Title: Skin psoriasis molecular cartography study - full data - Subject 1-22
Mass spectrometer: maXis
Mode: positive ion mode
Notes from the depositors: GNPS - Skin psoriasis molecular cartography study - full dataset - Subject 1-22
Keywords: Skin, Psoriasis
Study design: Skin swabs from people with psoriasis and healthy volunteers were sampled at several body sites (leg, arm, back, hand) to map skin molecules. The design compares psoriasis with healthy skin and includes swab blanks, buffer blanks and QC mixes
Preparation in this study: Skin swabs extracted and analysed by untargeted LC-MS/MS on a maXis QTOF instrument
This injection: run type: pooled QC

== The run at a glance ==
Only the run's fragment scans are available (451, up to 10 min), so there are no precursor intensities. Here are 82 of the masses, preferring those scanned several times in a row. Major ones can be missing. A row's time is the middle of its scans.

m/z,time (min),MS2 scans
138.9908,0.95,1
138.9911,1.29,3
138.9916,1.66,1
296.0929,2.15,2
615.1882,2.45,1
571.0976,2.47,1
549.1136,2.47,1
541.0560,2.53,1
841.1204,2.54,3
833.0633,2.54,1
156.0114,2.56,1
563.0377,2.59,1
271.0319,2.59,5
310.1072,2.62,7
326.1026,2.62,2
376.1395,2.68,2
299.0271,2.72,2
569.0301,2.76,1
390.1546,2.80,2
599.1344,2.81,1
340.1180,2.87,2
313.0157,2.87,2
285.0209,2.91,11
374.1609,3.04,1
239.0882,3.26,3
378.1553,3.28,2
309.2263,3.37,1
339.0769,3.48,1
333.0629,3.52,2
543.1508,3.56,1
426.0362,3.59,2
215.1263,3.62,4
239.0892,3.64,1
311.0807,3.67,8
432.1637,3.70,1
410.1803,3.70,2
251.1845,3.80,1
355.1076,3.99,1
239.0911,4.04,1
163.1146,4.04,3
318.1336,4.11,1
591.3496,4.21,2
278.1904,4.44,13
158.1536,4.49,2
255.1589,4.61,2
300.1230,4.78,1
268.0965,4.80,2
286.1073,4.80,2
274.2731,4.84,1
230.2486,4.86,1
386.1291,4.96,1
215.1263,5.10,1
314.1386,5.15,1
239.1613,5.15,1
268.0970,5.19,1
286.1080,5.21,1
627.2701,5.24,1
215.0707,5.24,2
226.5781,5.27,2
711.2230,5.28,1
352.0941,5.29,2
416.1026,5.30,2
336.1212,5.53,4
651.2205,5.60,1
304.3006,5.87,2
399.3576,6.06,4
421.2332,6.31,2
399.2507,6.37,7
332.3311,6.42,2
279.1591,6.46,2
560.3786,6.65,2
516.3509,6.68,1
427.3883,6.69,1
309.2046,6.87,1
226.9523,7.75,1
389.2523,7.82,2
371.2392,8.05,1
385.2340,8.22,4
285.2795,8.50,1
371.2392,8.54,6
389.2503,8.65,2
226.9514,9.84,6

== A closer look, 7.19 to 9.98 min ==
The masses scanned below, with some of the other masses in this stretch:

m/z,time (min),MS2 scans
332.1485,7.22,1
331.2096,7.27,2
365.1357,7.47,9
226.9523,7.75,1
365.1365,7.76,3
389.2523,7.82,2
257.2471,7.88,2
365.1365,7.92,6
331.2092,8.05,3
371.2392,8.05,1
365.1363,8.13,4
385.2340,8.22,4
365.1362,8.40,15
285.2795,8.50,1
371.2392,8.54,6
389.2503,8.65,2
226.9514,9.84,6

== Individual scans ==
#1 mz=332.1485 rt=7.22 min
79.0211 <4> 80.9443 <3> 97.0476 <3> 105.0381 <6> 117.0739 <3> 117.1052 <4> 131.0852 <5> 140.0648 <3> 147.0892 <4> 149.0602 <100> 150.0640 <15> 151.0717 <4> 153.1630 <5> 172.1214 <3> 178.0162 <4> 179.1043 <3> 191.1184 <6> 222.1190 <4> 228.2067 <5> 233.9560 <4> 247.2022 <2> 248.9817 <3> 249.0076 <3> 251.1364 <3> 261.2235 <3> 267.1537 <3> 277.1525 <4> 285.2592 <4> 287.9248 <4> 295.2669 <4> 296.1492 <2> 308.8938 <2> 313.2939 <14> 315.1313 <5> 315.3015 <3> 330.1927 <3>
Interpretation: Best ion formula, uncertain: C18H22NO5+.
Fragment ions:
  149.0602 = C9H9O2+ (loss of C9H13NO3)
  131.0852 = C10H11+

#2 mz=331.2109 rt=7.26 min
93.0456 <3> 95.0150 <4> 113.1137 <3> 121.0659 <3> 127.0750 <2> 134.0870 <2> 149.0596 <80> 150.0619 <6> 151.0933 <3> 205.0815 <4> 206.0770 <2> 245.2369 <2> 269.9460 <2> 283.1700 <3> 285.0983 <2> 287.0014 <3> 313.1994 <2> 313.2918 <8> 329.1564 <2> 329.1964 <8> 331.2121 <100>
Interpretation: Candidate ion formulas, none certain: C17H31O6+, score 0.82. If right, neutral C17H30O6, [M+H]+. Under C17H31O6+: assigned ions: 149.0596 C9H9O2+, 121.0659 C8H9O+.

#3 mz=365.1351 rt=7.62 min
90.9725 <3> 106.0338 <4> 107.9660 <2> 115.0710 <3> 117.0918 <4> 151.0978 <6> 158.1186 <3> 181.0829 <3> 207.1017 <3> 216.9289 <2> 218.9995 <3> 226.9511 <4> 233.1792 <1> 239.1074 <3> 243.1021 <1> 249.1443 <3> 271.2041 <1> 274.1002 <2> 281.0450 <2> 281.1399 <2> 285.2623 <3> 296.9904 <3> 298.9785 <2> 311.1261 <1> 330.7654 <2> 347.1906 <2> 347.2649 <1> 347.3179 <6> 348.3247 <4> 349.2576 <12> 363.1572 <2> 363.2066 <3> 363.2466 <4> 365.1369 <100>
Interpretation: Small ions: 158.1186 C8H16NO2+, 117.0918 C6H13O2+.

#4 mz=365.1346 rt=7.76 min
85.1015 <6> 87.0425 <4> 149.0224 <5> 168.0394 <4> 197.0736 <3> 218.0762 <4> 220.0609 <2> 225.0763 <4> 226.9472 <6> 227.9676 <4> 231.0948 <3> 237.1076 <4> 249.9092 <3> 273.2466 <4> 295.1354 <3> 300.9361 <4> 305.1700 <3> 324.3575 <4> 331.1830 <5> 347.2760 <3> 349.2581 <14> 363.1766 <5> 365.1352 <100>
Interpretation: Small ions: 168.0394 C6H6N3O3+, 85.1015 C6H13+.

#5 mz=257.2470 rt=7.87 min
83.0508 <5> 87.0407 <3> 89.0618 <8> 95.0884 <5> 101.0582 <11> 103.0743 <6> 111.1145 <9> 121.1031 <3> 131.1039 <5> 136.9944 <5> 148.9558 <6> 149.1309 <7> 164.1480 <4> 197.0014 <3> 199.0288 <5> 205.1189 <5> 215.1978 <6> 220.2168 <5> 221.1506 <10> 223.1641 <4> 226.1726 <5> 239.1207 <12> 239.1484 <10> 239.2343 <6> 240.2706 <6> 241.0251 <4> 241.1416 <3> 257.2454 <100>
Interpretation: Best ion formula, uncertain: C16H33O2+.

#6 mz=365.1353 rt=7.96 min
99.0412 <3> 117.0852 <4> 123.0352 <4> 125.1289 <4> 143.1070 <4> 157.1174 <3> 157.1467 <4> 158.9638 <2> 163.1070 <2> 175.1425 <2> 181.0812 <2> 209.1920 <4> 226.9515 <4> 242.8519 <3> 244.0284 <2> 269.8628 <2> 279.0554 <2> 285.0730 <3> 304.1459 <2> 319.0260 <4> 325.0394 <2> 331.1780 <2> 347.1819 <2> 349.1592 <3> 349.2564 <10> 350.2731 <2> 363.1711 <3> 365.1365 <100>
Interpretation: Best ion formula, uncertain: C20H22NaO5+. This spectrum alone may not be enough to confirm it.

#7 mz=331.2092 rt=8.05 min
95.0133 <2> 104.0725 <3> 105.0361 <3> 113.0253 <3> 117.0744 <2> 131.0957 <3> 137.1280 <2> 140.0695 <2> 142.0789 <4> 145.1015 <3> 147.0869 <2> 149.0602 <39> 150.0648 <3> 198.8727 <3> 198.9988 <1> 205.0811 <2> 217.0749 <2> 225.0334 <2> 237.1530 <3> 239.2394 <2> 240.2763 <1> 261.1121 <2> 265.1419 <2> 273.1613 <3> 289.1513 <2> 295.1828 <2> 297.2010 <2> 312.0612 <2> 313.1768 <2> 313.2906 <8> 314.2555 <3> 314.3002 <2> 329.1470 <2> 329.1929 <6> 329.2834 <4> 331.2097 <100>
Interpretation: Small ions: 145.1015 C11H13+, 95.0133 C5H3O2+.

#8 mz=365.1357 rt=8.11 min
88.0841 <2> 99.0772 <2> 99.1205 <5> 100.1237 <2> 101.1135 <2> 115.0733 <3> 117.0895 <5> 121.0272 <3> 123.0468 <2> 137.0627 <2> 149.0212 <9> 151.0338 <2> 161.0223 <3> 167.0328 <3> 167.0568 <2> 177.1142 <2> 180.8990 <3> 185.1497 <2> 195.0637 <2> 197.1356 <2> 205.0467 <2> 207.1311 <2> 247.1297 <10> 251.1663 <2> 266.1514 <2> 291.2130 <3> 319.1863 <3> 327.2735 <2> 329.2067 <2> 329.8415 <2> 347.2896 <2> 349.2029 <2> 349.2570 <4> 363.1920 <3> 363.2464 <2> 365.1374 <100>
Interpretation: Best ion formula, uncertain: C20H22NaO5+.

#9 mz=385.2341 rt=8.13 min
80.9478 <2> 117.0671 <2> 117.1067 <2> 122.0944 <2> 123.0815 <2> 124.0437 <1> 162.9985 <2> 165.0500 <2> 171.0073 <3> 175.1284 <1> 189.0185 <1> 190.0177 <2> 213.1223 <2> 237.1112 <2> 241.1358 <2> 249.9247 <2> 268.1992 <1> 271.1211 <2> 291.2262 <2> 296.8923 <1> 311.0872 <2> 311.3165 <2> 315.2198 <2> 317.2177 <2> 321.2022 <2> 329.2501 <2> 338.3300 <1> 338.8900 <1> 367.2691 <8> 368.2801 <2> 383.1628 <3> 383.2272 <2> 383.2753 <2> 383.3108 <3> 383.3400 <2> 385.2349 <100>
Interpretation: Best ion formula, uncertain: C22H34NaO4+.

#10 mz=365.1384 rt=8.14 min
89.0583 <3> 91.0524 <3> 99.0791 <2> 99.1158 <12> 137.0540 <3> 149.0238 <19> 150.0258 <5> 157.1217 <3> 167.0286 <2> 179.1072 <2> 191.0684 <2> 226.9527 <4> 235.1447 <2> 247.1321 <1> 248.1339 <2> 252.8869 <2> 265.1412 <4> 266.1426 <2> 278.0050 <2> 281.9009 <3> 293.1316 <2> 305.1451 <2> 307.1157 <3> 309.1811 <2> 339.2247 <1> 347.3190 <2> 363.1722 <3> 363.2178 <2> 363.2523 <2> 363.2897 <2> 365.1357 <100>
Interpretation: Best ion formula, uncertain: C22H21O5+.

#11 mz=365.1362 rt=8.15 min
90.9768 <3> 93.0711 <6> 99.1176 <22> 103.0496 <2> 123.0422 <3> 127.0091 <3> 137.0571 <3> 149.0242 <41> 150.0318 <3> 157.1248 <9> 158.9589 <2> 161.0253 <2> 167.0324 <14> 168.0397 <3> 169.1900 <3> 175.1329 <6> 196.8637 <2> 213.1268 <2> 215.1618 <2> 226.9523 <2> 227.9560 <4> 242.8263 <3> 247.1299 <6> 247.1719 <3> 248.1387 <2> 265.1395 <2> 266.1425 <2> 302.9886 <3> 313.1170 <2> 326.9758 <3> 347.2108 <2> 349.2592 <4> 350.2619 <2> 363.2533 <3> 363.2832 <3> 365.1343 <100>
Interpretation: Best ion formula, uncertain: C20H22NaO5+.
Fragment ions:
  365.1343 = C20H22NaO5+ (precursor)
  213.1268 = C15H17O+ (loss of C5H5NaO4)
  149.0242 = C8H5O3+
  137.0571 = C6H10NaO2+
  123.0422 = C5H8NaO2+
  99.1176 = C7H15+

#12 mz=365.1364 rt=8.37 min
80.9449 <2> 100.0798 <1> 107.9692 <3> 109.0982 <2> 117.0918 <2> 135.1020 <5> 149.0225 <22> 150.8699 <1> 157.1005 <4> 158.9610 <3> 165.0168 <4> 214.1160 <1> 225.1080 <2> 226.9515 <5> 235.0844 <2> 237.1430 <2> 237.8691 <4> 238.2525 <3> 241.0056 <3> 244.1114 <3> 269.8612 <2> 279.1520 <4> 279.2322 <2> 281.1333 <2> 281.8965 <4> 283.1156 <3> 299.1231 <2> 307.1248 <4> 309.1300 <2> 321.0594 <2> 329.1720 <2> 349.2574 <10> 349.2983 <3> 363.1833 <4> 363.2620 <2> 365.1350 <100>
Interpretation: Best ion formula, uncertain: C20H22NaO5+.

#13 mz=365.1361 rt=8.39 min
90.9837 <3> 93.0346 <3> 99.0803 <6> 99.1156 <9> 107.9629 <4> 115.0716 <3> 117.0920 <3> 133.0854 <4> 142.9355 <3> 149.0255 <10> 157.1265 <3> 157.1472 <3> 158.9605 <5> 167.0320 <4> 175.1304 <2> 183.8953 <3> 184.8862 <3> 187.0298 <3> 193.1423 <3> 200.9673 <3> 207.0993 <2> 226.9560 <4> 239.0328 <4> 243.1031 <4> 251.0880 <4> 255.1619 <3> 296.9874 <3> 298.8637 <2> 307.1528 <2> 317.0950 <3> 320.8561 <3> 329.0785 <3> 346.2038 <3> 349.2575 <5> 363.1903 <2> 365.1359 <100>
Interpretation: Small ions: 117.0920 C6H13O2+, 99.1156 C7H15+, 93.0346 C6H5O+.

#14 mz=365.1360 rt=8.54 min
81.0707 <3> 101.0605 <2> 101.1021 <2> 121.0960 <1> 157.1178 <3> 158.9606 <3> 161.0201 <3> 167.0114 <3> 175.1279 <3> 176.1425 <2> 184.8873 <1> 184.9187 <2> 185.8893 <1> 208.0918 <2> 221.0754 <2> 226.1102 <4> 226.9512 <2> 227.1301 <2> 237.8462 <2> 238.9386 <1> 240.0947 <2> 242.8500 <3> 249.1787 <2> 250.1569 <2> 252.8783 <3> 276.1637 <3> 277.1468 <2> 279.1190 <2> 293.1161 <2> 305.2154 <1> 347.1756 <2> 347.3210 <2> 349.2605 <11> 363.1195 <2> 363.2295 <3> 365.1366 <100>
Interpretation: Small ions: 121.0960 C4H13N2O2+, 101.0605 C5H9O2+, 81.0707 C6H9+.

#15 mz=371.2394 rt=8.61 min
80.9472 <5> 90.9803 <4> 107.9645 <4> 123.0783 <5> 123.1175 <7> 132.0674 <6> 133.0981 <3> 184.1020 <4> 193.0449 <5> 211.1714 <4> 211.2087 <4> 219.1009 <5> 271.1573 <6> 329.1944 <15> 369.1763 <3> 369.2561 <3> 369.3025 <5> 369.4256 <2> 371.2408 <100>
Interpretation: Losses from the precursor: C3H6 to 329.1944. Small ions: 123.1175 C9H15+.

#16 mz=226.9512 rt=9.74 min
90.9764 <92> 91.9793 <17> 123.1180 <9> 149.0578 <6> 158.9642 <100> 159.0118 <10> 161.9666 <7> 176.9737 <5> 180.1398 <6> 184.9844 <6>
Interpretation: Likely salt cluster ion.

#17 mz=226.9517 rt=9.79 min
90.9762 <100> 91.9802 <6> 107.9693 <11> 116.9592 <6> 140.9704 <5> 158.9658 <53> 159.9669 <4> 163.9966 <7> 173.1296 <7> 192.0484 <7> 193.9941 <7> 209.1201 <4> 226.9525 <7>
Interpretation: Likely salt cluster ion.

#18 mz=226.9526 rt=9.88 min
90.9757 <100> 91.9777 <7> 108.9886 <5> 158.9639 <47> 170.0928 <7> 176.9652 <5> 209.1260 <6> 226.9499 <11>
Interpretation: Likely salt cluster ion.

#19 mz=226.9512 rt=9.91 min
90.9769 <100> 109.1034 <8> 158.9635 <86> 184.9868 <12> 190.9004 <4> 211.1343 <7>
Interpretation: Likely salt cluster ion.

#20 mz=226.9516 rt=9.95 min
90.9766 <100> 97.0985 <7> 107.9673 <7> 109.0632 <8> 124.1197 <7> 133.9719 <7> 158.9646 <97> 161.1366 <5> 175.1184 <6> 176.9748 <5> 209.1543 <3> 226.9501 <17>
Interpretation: Likely salt cluster ion. A better scan would help confirm this.

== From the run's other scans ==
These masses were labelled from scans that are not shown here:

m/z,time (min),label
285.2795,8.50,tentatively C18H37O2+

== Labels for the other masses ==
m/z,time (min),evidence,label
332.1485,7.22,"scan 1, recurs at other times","tentatively C18H22NO5+ (perhaps background, or a peak's tail)"
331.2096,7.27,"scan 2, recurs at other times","no label (perhaps background, or a peak's tail)"
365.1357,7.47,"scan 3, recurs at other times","no label (perhaps background, or a peak's tail)"
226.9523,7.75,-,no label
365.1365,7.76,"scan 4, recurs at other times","no label (perhaps background, or a peak's tail)"
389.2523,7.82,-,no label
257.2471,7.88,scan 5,tentatively C16H33O2+
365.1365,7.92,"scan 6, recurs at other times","tentatively C20H22NaO5+ (perhaps background, or a peak's tail)"
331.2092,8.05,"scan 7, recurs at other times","no label (perhaps background, or a peak's tail)"
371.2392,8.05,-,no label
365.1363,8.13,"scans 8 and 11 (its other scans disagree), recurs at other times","tentatively C20H22NaO5+ (perhaps background, or a peak's tail)"
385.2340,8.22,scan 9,tentatively C22H34NaO4+
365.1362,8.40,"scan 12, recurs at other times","tentatively C20H22NaO5+ (perhaps background, or a peak's tail)"
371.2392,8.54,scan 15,no label
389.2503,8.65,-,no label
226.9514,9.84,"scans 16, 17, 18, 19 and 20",probably a salt cluster ion